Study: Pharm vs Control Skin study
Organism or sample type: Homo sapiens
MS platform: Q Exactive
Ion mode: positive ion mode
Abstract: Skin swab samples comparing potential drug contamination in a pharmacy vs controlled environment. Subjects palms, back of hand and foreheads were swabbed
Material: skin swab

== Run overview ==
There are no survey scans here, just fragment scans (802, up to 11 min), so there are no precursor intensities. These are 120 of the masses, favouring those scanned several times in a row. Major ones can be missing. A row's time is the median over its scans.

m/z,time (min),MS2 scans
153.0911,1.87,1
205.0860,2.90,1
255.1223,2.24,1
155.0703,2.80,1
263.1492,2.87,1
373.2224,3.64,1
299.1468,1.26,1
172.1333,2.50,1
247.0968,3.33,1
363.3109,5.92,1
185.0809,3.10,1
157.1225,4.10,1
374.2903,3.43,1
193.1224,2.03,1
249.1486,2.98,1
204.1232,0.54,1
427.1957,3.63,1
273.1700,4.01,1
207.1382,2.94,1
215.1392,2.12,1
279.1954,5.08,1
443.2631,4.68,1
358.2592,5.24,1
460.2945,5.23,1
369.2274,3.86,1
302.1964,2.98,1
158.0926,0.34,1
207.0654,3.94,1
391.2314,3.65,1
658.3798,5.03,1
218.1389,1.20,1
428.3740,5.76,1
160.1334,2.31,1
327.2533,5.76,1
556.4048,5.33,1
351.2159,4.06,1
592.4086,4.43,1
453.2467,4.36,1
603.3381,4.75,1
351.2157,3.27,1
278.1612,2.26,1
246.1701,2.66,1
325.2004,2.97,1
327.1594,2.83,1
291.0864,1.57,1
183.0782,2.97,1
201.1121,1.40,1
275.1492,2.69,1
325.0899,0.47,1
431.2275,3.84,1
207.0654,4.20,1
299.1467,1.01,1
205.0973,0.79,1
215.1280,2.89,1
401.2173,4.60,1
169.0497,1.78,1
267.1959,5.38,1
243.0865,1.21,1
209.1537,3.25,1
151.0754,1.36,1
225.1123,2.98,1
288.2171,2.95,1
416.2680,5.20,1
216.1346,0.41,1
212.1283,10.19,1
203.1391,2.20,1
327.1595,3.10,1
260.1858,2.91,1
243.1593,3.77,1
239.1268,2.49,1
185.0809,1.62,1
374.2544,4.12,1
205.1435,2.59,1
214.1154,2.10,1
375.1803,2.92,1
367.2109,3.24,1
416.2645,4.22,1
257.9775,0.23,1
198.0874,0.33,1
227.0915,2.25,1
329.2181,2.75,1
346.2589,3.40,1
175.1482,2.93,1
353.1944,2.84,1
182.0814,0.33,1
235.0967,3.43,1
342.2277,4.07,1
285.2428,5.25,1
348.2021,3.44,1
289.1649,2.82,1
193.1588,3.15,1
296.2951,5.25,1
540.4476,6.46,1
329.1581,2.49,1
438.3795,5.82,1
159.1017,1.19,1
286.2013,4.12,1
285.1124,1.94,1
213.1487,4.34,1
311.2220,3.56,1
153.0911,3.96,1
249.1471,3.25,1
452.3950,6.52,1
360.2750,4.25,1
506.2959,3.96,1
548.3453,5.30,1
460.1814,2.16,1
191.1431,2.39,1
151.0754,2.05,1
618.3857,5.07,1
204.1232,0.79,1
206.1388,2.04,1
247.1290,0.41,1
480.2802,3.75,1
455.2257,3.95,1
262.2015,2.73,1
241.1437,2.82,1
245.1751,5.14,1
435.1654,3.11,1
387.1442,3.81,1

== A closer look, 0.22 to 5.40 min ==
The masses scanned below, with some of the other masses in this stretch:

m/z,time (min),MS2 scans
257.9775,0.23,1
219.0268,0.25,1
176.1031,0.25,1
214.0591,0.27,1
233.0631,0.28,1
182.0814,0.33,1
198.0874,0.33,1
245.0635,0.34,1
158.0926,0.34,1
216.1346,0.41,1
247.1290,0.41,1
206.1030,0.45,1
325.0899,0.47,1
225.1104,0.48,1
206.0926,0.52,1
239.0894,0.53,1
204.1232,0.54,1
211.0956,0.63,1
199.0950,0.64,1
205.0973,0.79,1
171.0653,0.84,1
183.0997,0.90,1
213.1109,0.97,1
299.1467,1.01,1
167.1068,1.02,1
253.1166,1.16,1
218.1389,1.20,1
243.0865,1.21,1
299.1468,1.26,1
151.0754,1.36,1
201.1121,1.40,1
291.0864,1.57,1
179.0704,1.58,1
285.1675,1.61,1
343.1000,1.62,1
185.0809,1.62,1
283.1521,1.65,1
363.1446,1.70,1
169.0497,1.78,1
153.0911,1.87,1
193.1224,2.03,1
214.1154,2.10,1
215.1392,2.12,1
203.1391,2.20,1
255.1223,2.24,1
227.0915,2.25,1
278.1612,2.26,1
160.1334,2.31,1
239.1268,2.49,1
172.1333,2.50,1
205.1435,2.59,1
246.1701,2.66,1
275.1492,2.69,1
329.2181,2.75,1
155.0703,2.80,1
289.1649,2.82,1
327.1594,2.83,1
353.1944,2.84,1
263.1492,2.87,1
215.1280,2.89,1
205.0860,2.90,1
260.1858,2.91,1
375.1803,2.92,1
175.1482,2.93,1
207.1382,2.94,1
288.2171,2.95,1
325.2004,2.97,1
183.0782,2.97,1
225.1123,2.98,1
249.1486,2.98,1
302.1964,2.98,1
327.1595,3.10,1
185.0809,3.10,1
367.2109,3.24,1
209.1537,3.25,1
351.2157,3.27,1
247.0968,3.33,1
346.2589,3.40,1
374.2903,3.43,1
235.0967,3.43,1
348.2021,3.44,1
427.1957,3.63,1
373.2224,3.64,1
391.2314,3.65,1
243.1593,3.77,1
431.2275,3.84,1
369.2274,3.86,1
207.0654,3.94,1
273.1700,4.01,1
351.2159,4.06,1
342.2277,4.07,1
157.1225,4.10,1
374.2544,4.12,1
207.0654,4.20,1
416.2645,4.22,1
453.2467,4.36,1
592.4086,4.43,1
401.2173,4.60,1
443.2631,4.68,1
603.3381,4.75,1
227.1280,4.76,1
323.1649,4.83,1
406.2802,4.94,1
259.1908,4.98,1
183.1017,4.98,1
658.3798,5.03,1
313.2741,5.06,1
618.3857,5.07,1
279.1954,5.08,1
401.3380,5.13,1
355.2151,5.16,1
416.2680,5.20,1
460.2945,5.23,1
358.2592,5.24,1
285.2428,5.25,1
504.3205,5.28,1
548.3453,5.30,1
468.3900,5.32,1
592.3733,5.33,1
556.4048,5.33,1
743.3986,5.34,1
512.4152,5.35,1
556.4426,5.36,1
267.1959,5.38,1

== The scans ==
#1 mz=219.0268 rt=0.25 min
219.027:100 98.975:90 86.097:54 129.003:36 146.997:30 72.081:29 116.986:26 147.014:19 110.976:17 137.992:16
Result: No confident match or formula.

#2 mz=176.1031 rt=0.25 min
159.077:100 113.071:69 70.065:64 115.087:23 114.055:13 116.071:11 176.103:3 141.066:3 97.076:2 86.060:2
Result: [M+H]+ of Citrulline (C6H13N3O3); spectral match. NC(=O)NCCCC(N)C(=O)O.
Assigned peaks: 176.103: precursor; 159.077: C6H11N2O3+ loss of NH3; 141.066: C6H9N2O2+ loss of H2O + NH3; 116.071: C5H10NO2+ from *CCCC(N)C(=O)O; 115.087: C5H11N2O+ loss of CH3NO2; 114.055: C5H8NO2+ loss of CH6N2O; 113.071: C5H9N2O+ loss of CH5NO2; 97.076: C5H9N2+ loss of CH5NO3; 86.060: C4H8NO+ loss of C2H6N2O2; 70.065: C4H8N+ loss of C2H6N2O3

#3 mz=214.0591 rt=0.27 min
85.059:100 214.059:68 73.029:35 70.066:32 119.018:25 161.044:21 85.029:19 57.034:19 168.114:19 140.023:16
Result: Elutes with scan 2, and the two masses fit one molecule, C6H13N3O3, as [M+H]+ there and [M+K]+ here. The ion is then C6H13KN3O3+.

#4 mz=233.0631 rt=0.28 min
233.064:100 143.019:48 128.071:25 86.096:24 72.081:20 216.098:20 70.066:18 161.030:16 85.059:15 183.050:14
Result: Small ions: 128.071 C6H10NO2+, 70.066 C4H8N+.

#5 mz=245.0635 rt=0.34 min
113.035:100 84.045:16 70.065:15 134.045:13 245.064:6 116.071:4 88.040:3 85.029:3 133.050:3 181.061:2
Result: Small ions: 113.035 C4H5N2O2+, 84.045 C4H6NO+, 70.065 C4H8N+. Ranked ion formulas (unconfirmed): C6H9N6O5+ 0.09.

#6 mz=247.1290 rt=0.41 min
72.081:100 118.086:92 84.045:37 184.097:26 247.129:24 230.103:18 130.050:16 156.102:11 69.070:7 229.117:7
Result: [M+H]+ of C10H18N2O5, probably gamma-glutamylvaline, CC(C)C(NC(=O)CCC(N)C(=O)O)C(=O)O. (p = 0.70). Likely class: Carboxylic acids and derivatives.
Chance of each structure for C10H18N2O5 [M+H]+: gamma-glutamylvaline, CC(C)C(NC(=O)CCC(N)C(=O)O)C(=O)O, p=0.70; 2-amino-5-[[(1S)-1-carboxybutyl]amino]-5-oxopentanoic acid, CCCC(NC(=O)CCC(N)C(=O)O)C(=O)O, p=0.04; other, p=0.26
Assigned peaks: 247.129: precursor; 230.103: C10H16NO5+ loss of NH3; 184.097: C9H14NO3+ loss of CH5NO2; 156.102: C8H14NO2+ loss of C2H5NO3; 130.050: C5H8NO3+ from *C(=O)CCC(N)C(=O)O; 118.086: C5H12NO2+ from *NC(C(=O)O)C(C)C; 84.045: C4H6NO+ loss of C6H13NO4; 72.081: C4H10N+ valine immonium; 69.070: C5H9+ loss of C5H10N2O5

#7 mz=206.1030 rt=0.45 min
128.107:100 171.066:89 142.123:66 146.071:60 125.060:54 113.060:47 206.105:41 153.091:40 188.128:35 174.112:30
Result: Best ion formula, uncertain: C8H16NO5+. The call may need more than this one scan. (p = 0.60).
Assigned peaks: 171.066: C8H11O4+ loss of H2O + NH3; 125.060: C7H9O2+; 113.060: C6H9O2+ loss of C2H7NO3

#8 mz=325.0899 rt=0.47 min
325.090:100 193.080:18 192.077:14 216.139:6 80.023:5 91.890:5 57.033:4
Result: Ion formula C13H18NaO8+; adduct and structure open. This ion alone may not settle the call.

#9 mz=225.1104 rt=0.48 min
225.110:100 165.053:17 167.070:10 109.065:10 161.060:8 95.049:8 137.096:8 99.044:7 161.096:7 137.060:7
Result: Best ion formula, uncertain: C10H18NaO4+. A better scan would help confirm this. (p = 0.82).
Assigned peaks: 225.110: precursor; 165.053: C7H10NaO3+ loss of C3H8O; 137.096: C9H13O+; 137.060: C8H9O2+; 109.065: C7H9O+; 99.044: C5H7O2+ loss of C5H11NaO2; 95.049: C6H7O+

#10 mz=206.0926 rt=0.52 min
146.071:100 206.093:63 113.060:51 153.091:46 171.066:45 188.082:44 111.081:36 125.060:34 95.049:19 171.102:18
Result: Likely formula C10H11N3O2 ([M+H]+, ion C10H12N3O2+). (p = 0.80).
Assigned peaks: 206.093: precursor; 188.082: C10H10N3O+ loss of H2O; 146.071: C8H8N3+ loss of C2H4O2; 125.060: C7H9O2+ loss of C3H3N3; 113.060: C6H9O2+ loss of C4H3N3; 111.081: C7H11O+ loss of C3HN3O; 95.049: C6H7O+ loss of C4H5N3O

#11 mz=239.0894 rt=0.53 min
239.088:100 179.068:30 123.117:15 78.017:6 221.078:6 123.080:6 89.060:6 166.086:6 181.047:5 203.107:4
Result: Likely formula C10H16O5 ([M+Na]+, ion C10H16NaO5+). (p = 0.78).
Assigned peaks: 239.088: precursor; 181.047: C7H10NaO4+ loss of C3H6O; 179.068: C8H12NaO3+ loss of C2H4O2; 123.080: C8H11O+ loss of C2H5NaO4; 89.060: C4H9O2+ loss of C6H7NaO3

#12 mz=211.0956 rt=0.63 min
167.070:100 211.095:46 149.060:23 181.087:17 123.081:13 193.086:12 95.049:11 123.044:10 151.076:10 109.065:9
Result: Losses from the precursor: H2O to 193.086. Small ions: 167.070 C9H11O3+, 151.076 C9H11O2+, 123.081 C8H11O+, 123.044 C7H7O2+, 109.065 C7H9O+, 95.049 C6H7O+.

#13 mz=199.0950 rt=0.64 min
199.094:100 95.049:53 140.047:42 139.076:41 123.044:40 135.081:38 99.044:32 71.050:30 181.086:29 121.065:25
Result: Small ions: 139.076 C8H11O2+, 135.081 C9H11O+, 123.044 C7H7O2+, 121.065 C8H9O+, 99.044 C5H7O2+, 95.049 C6H7O+, 71.050 C4H7O+.

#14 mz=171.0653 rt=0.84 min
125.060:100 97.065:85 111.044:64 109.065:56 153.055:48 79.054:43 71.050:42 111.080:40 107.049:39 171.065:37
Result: Likely formula C8H10O4 ([M+H]+, ion C8H11O4+). (p = 0.77).
Chance of each structure for C8H10O4 [M+H]+: 3,4-dihydroxyphenylglycol, OCC(O)c1ccc(O)c(O)c1, p=0.07; 1,6-dihydroxy-2-methylcyclohexa-2,4-dienecarboxylic acid, CC1=CC=CC(O)C1(O)C(=O)O, p=0.03; other, p=0.90
Assigned peaks: 171.065: precursor; 153.055: C8H9O3+ loss of H2O; 125.060: C7H9O2+ loss of CH2O2; 111.044: C6H7O2+ loss of C2H4O2; 109.065: C7H9O+ loss of CH2O3; 107.049: C7H7O+ loss of CH2O2 + H2O; 97.065: C6H9O+ loss of C2H2O3; 79.054: C6H7+ loss of C2H4O4; 71.050: C4H7O+ loss of C4H4O3

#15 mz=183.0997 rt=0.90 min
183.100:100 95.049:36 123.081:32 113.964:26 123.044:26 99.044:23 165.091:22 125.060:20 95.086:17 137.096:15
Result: Small ions: 137.096 C9H13O+, 125.060 C7H9O2+, 123.081 C8H11O+, 123.044 C7H7O2+, 99.044 C5H7O2+, 95.086 C7H11+, 95.049 C6H7O+.

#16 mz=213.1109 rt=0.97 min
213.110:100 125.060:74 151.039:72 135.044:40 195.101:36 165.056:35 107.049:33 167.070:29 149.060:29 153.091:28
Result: Losses from the precursor: H2O to 195.101. Small ions: 167.070 C9H11O3+, 125.060 C7H9O2+, 107.049 C7H7O+.

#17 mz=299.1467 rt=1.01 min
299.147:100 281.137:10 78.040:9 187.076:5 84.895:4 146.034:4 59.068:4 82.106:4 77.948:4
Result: Best ion formula, uncertain: C13H24NaO6+. A better scan would help confirm this.

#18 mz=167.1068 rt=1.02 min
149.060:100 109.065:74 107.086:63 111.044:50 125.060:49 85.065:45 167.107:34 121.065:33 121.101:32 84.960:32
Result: Likely formula C10H14O2 ([M+H]+, ion C10H15O2+). (p = 0.85).
Assigned peaks: 167.107: precursor; 125.060: C7H9O2+ loss of C3H6; 121.101: C9H13+ loss of CH2O2; 121.065: C8H9O+ loss of C2H6O; 111.044: C6H7O2+ loss of C4H8; 109.065: C7H9O+ loss of C3H6O; 107.086: C8H11+ loss of C2H4O2; 85.065: C5H9O+ loss of C5H6O

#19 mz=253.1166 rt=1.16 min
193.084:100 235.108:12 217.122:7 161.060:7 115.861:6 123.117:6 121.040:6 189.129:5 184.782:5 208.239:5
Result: Best ion formula, uncertain: C10H18N2NaO4+. A better scan would help confirm this. (p = 0.70).
Assigned peaks: 193.084: C9H14NaO3+ loss of CH4N2O; 161.060: C10H9O2+; 123.117: C9H15+ loss of CH3N2NaO4; 121.040: C6H5N2O+

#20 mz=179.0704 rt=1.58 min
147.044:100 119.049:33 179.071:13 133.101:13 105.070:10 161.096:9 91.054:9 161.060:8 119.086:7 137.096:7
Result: [M+H]+ of C10H10O3; a weak lead is Methyl 4-hydroxycinnamate, COC(=O)C=Cc1ccc(O)cc1 or something close to it. (p = 0.52).
Chance of each structure for C10H10O3 [M+H]+: Methyl 4-hydroxycinnamate, COC(=O)C=Cc1ccc(O)cc1, p=0.39; Coniferyl aldehyde, COc1cc(C=CC=O)ccc1O, p=0.07; other, p=0.54
Assigned peaks: 179.071: precursor; 161.060: C10H9O2+ loss of H2O; 147.044: C9H7O2+ loss of CH4O; 119.049: C8H7O+ loss of C2H4O2; 105.070: C8H9+ loss of C2H2O3; 91.054: C7H7+ loss of C3H4O3

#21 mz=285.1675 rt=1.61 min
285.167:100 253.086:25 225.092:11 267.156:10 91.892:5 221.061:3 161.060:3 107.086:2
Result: Losses from the precursor: H2O to 267.156. Small ions: 107.086 C8H11+.

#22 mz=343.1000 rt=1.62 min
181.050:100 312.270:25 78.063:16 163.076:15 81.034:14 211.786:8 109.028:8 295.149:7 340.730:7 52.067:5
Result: Ranked ion formulas (unconfirmed): C19H19O4S+ 0.59; C13H20NaO9+ 0.08. Under C19H19O4S+: fragments: 181.050 C9H9O4+, 163.076 C10H11O2+, 109.028 C6H5O2+, 81.034 C5H5O+.

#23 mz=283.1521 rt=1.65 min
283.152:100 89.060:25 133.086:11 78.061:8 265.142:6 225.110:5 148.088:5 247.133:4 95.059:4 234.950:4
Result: Best ion formula, uncertain: C13H24NaO5+. The call may need more than this one scan. (p = 0.70).
Assigned peaks: 283.152: precursor; 265.142: C13H22NaO4+ loss of H2O; 225.110: C10H18NaO4+ loss of C3H6O; 148.088: C10H12O+•; 133.086: C6H13O3+ loss of C7H11NaO2; 89.060: C4H9O2+ loss of C9H15NaO3

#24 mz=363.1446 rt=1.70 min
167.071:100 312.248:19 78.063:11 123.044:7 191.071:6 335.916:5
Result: Best ion formula, uncertain: C19H23O7+. A better scan would help confirm this. (p = 0.88).
Assigned peaks: 191.071: C11H11O3+ loss of C8H12O4; 167.071: C9H11O3+ loss of C10H12O4; 123.044: C7H7O2+

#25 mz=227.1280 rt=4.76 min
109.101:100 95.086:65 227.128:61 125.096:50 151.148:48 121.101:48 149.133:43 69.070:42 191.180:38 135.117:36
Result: Likely formula C12H18O4 ([M+H]+, ion C12H19O4+). (p = 0.88).
Assigned peaks: 227.128: precursor; 149.133: C11H17+ loss of CH2O4; 135.117: C10H15+ loss of C2H4O4; 125.096: C8H13O+ loss of C4H6O3; 121.101: C9H13+ loss of C3H6O4; 109.101: C8H13+ loss of C4H6O4; 95.086: C7H11+ loss of C5H8O4; 69.070: C5H9+ loss of C7H10O4

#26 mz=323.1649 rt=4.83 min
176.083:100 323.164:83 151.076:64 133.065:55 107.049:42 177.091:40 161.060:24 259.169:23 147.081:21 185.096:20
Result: Ranked ion formulas (unconfirmed): C21H23O3+ 0.85. Under C21H23O3+: fragments: 185.096 C13H13O+, 177.091 C11H13O2+, 161.060 C10H9O2+, 151.076 C9H11O2+, 147.081 C10H11O+, 133.065 C9H9O+, 107.049 C7H7O+.

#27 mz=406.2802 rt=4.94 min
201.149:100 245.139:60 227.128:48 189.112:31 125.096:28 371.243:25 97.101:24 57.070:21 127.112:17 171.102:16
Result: Best ion formula, uncertain: C20H40NO7+.
Assigned peaks: 371.243: C20H35O6+ loss of H2O + NH3; 245.139: C12H21O5+ loss of C8H19NO2; 201.149: C11H21O3+; 189.112: C9H17O4+; 171.102: C9H15O3+; 127.112: C8H15O+; 125.096: C8H13O+; 97.101: C7H13+; 57.070: C4H9+

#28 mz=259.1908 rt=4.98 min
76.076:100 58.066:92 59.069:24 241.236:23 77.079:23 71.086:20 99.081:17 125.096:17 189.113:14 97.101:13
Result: Ion formula C14H27O4+; adduct and structure open. A better scan would help confirm this. Much of the strong signal is not assigned to this ion.

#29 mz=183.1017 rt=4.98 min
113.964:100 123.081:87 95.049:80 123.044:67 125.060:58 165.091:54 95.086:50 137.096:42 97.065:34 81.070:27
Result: Likely formula C10H14O3 ([M+H]+, ion C10H15O3+). (p = 0.78).
Assigned peaks: 165.091: C10H13O2+ loss of H2O; 137.096: C9H13O+ loss of CH2O2; 125.060: C7H9O2+ loss of C3H6O; 123.081: C8H11O+ loss of C2H4O2; 123.044: C7H7O2+ loss of C3H8O; 97.065: C6H9O+ loss of C4H6O2; 95.086: C7H11+ loss of C3H4O3; 95.049: C6H7O+ loss of C4H8O2; 81.070: C6H9+ loss of C4H6O3

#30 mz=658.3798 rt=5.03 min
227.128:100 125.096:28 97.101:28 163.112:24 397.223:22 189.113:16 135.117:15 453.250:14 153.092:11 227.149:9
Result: Likely formula C33H52O12 ([M+NH4]+, ion C33H56NO12+). (p = 0.75).
Assigned peaks: 453.250: C24H37O8+; 397.223: C21H33O7+; 227.128: C12H19O4+; 189.113: C9H17O4+; 163.112: C11H15O+; 153.092: C9H13O2+; 135.117: C10H15+; 125.096: C8H13O+; 97.101: C7H13+

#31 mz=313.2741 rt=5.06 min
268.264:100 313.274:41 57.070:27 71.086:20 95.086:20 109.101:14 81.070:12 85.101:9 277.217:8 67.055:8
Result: Ion formula C19H37O3+; adduct and structure open.

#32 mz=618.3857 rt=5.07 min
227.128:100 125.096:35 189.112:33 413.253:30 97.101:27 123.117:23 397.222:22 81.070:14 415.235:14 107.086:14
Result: Best ion formula, uncertain: C31H56NO11+.
Assigned peaks: 413.253: C22H37O7+; 397.222: C21H33O7+; 227.128: C12H19O4+; 189.112: C9H17O4+; 125.096: C8H13O+; 123.117: C9H15+; 107.086: C8H11+; 97.101: C7H13+; 81.070: C6H9+

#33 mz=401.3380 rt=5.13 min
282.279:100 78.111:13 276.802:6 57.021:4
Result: Best ion formula, uncertain: C22H45N2O4+. (p = 0.67).
Chance of each structure for C22H44N2O4 [M+H]+: CCCCCCCCCCCCCCCC(=O)NCCN(CCO)CC(=O)O, p=0.37; other, p=0.63
Assigned peaks: 282.279: C18H36NO+ loss of C4H9NO3

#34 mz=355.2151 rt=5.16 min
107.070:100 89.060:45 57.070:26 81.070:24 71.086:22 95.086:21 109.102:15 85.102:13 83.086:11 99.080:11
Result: [M+H]+ of C16H34O6S; a weak lead is 2-(2-dodecoxyethoxy)ethyl hydrogen sulfate, CCCCCCCCCCCCOCCOCCOS(=O)(=O)O or something close to it. (p = 0.68).
Assigned peaks: 109.102: C8H13+; 107.070: C4H11O3+; 99.080: C6H11O+; 95.086: C7H11+; 89.060: C4H9O2+; 85.102: C6H13+; 83.086: C6H11+; 81.070: C6H9+; 71.086: C5H11+; 57.070: C4H9+

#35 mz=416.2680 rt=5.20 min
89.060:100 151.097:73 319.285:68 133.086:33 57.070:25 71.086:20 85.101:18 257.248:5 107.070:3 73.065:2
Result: [M+NH4]+ of C18H38O7S; a weak lead is 2-[2-(2-dodecoxyethoxy)ethoxy]ethyl hydrogen sulfate, CCCCCCCCCCCCOCCOCCOCCOS(=O)(=O)O or something close to it. (p = 0.69).
Assigned peaks: 319.285: C18H39O4+ loss of H3NO3S; 257.248: C16H33O2+; 151.097: C6H15O4+; 133.086: C6H13O3+; 89.060: C4H9O2+; 85.101: C6H13+; 71.086: C5H11+; 57.070: C4H9+

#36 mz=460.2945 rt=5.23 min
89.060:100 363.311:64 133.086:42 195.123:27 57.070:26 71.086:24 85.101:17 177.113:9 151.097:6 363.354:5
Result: [M+NH4]+ of C20H42O8S; probably CCCCCCCCCCCCOCCOCCOCCOCCOS(=O)(=O)O or a near isomer. (p = 0.74).
Assigned peaks: 363.311: C20H43O5+ loss of H3NO3S; 195.123: C8H19O5+; 177.113: C8H17O4+; 151.097: C6H15O4+; 133.086: C6H13O3+; 89.060: C4H9O2+; 85.101: C6H13+; 71.086: C5H11+; 57.070: C4H9+

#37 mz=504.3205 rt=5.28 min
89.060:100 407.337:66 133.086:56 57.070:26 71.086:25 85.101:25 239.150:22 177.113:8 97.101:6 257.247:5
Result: [M+NH4]+ of C22H46O9S; probably C12-alkyl-5-ethoxy-sulfate, CCCCCCCCCCCCOCCOCCOCCOCCOCCOS(=O)(=O)O or a near isomer. (p = 0.72).
Assigned peaks: 407.337: C22H47O6+ loss of H3NO3S; 257.247: C16H33O2+; 239.150: C10H23O6+; 177.113: C8H17O4+; 133.086: C6H13O3+; 97.101: C7H13+; 89.060: C4H9O2+; 85.101: C6H13+; 71.086: C5H11+; 57.070: C4H9+

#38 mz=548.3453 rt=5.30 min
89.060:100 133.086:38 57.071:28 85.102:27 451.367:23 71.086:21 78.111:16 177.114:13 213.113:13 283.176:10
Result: [M+NH4]+ of C24H50O10S; a weak lead is CCCCCCCCCCCCOCCOCCOCCOCCOCCOCCOS(=O)(=O)O or something close to it. (p = 0.55).
Assigned peaks: 283.176: C12H27O7+; 213.113: C11H17O4+; 133.086: C6H13O3+; 89.060: C4H9O2+; 85.102: C6H13+; 71.086: C5H11+; 57.071: C4H9+

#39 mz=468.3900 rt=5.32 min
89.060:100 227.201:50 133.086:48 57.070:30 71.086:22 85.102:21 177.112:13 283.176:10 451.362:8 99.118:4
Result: [M+NH4]+ of C24H50O7; a weak lead is Hexaethylene glycol monododecyl ether, CCCCCCCCCCCCOCCOCCOCCOCCOCCOCCO or something close to it. (p = 0.55).
Assigned peaks: 451.362: C24H51O7+ loss of NH3; 283.176: C12H27O7+ loss of C12H27N; 227.201: C14H27O2+; 99.118: C7H15+; 85.102: C6H13+; 71.086: C5H11+; 57.070: C4H9+

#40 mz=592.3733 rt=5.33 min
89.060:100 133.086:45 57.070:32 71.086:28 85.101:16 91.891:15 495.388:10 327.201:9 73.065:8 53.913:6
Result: [M+NH4]+ of C26H54O11S; a weak lead is CCCCCCCCCCCCOCCOCCOCCOCCOCCOCCOCCOS(=O)(=O)O or something close to it. (p = 0.62). Likely class: Organic sulfuric acids and derivatives.
Assigned peaks: 133.086: C6H13O3+; 89.060: C4H9O2+; 85.101: C6H13+; 73.065: C4H9O+; 71.086: C5H11+; 57.070: C4H9+

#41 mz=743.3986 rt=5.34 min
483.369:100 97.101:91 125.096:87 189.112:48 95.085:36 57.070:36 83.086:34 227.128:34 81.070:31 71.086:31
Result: A weak lead: PI 25:1;O2, C34H63O15P, [M+H]+. (p = 0.64).
Assigned peaks: 483.369: C28H51O6+; 227.128: C12H19O4+; 189.112: C9H17O4+; 125.096: C8H13O+; 97.101: C7H13+; 95.085: C7H11+; 83.086: C6H11+; 81.070: C6H9+; 71.086: C5H11+; 57.070: C4H9+

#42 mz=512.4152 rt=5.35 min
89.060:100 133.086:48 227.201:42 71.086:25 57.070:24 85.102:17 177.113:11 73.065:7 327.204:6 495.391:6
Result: [M+NH4]+ of C26H54O8; probably Dodecylheptaglycol, CCCCCCCCCCCCOCCOCCOCCOCCOCCOCCOCCO or a near isomer. (p = 0.71).
Assigned peaks: 495.391: C26H55O8+ loss of NH3; 227.201: C14H27O2+; 177.113: C8H17O4+; 133.086: C6H13O3+; 89.060: C4H9O2+; 85.102: C6H13+; 73.065: C4H9O+; 71.086: C5H11+; 57.070: C4H9+

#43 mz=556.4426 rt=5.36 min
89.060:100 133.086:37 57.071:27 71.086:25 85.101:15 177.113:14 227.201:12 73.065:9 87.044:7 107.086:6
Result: [M+NH4]+ of C28H58O9; probably Octaethylene glycol monododecyl ether, CCCCCCCCCCCCOCCOCCOCCOCCOCCOCCOCCOCCO or a near isomer. (p = 0.73).
Assigned peaks: 227.201: C14H27O2+; 177.113: C8H17O4+; 133.086: C6H13O3+; 107.086: C8H11+; 89.060: C4H9O2+; 87.044: C4H7O2+; 85.101: C6H13+; 73.065: C4H9O+; 71.086: C5H11+; 57.071: C4H9+

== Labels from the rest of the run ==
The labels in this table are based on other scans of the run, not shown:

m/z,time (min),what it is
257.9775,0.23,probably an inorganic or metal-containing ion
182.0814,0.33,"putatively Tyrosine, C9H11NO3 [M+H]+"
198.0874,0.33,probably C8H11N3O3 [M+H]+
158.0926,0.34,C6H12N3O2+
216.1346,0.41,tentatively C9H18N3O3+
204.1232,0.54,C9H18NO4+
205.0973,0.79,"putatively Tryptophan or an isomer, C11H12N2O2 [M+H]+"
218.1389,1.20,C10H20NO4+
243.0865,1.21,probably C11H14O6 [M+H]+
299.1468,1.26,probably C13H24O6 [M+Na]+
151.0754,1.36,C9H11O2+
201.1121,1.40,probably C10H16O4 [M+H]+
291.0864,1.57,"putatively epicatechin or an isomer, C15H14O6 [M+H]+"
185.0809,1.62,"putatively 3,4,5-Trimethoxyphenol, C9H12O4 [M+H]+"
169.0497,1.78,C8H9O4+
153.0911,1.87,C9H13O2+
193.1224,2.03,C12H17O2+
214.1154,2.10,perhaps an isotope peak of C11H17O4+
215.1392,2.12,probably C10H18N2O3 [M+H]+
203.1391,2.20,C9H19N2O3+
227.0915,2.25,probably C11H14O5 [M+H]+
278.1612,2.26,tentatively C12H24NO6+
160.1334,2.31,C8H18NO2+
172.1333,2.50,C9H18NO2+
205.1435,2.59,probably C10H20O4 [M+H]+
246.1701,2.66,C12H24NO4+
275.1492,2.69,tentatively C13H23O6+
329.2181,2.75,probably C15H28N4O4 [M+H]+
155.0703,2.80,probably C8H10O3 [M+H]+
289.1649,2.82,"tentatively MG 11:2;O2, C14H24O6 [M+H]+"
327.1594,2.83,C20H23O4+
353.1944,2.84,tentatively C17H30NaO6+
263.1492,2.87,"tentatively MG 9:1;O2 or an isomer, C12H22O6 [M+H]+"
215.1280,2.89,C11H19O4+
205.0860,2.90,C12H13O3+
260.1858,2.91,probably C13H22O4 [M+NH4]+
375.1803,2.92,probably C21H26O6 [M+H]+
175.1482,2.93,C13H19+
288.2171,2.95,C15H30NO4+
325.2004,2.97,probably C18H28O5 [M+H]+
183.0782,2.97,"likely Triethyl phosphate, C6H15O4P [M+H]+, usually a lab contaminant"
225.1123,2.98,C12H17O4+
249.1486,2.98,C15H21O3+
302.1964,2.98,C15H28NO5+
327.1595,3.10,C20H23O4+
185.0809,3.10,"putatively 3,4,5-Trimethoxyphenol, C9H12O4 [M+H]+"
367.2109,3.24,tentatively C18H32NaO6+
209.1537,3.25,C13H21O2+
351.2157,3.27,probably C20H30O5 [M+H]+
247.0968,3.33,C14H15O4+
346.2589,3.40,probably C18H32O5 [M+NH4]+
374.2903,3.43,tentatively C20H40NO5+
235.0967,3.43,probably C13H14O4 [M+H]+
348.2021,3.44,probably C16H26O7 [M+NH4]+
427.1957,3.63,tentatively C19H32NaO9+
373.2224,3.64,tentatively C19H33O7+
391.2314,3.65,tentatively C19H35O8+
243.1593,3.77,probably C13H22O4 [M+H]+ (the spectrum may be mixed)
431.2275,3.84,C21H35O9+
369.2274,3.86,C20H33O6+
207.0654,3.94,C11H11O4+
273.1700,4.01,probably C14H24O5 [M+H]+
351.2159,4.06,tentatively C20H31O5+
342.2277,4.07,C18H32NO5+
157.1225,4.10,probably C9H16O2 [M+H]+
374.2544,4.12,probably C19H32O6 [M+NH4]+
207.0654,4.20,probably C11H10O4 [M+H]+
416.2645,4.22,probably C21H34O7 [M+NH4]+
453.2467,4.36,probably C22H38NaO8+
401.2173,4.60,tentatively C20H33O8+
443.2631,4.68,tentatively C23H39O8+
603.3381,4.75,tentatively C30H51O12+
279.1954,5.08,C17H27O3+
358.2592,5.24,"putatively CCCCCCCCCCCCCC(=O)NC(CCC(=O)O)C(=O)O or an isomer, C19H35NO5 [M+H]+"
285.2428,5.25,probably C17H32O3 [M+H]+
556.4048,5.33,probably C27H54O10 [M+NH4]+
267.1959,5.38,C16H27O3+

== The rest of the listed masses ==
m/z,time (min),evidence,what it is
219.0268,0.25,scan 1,unlabelled
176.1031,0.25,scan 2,"putatively Citrulline, C6H13N3O3 [M+H]+"
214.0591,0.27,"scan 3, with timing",probably [M+K]+ of the molecule that gives 176.1031 (putatively Citrulline)
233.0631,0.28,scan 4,unlabelled
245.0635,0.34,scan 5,unlabelled
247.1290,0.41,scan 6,"likely gamma-glutamylvaline, C10H18N2O5 [M+H]+"
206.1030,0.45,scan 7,tentatively C8H16NO5+
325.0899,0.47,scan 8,probably C13H18NaO8+
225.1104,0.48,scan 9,tentatively C10H18NaO4+
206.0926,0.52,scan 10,probably C10H11N3O2 [M+H]+
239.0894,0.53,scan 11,probably C10H16O5 [M+Na]+
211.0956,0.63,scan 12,unlabelled
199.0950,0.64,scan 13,unlabelled
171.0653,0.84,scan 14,probably C8H10O4 [M+H]+
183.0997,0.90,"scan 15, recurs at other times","unlabelled (perhaps background, or a peak's tail)"
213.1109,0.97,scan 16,unlabelled
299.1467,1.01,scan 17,tentatively C13H24NaO6+
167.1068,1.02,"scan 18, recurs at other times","probably C10H14O2 [M+H]+ (perhaps background, or a peak's tail)"
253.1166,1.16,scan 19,tentatively C10H18N2NaO4+
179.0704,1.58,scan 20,"tentatively Methyl 4-hydroxycinnamate or an isomer, C10H10O3 [M+H]+"
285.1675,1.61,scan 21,unlabelled
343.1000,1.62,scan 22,unlabelled
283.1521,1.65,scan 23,tentatively C13H24NaO5+
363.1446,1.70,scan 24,tentatively C19H23O7+
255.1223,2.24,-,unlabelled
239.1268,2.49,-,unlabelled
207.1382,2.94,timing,probably [M+H-2H2O]+ of the molecule that gives 260.1858 (C13H22O4)
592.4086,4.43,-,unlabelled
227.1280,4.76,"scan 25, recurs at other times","probably C12H18O4 [M+H]+ (perhaps background, or a peak's tail)"
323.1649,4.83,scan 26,unlabelled
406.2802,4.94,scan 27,tentatively C20H40NO7+
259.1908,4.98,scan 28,probably C14H27O4+ (the spectrum may be mixed)
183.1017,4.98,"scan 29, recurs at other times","probably C10H14O3 [M+H]+ (perhaps background, or a peak's tail)"
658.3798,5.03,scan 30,probably C33H52O12 [M+NH4]+
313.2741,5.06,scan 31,probably C19H37O3+
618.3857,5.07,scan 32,tentatively C31H56NO11+
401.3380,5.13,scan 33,tentatively C22H45N2O4+
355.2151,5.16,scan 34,"tentatively 2-(2-dodecoxyethoxy)ethyl hydrogen sulfate or an isomer, C16H34O6S [M+H]+, usually a lab contaminant"
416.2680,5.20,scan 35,"tentatively 2-[2-(2-dodecoxyethoxy)ethoxy]ethyl hydrogen sulfate or an isomer, C18H38O7S [M+NH4]+, usually a lab contaminant"
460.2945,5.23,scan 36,"likely CCCCCCCCCCCCOCCOCCOCCOCCOS(=O)(=O)O or an isomer, C20H42O8S [M+NH4]+, usually a lab contaminant"
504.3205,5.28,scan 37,"likely C12-alkyl-5-ethoxy-sulfate or an isomer, C22H46O9S [M+NH4]+, usually a lab contaminant"
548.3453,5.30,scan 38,"tentatively CCCCCCCCCCCCOCCOCCOCCOCCOCCOCCOS(=O)(=O)O or an isomer, C24H50O10S [M+NH4]+, usually a lab contaminant"
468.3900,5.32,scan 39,"tentatively Hexaethylene glycol monododecyl ether or an isomer, C24H50O7 [M+NH4]+, usually a lab contaminant"
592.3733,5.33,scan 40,"tentatively CCCCCCCCCCCCOCCOCCOCCOCCOCCOCCOCCOS(=O)(=O)O or an isomer, C26H54O11S [M+NH4]+, usually a lab contaminant"
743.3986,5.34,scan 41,"tentatively PI 25:1;O2, C34H63O15P [M+H]+"
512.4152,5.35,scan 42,"likely Dodecylheptaglycol or an isomer, C26H54O8 [M+NH4]+, usually a lab contaminant"
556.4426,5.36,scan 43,"likely Octaethylene glycol monododecyl ether or an isomer, C28H58O9 [M+NH4]+, usually a lab contaminant"

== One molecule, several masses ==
- At 0.25 min, 2 masses probably come from one molecule, putatively Citrulline (C6H13N3O3): 176.1031 [M+H]+ and 214.0591 [M+K]+.
- At 2.91 min, 2 masses probably come from one molecule, C13H22O4: 260.1858 [M+NH4]+ and 207.1382 [M+H-2H2O]+.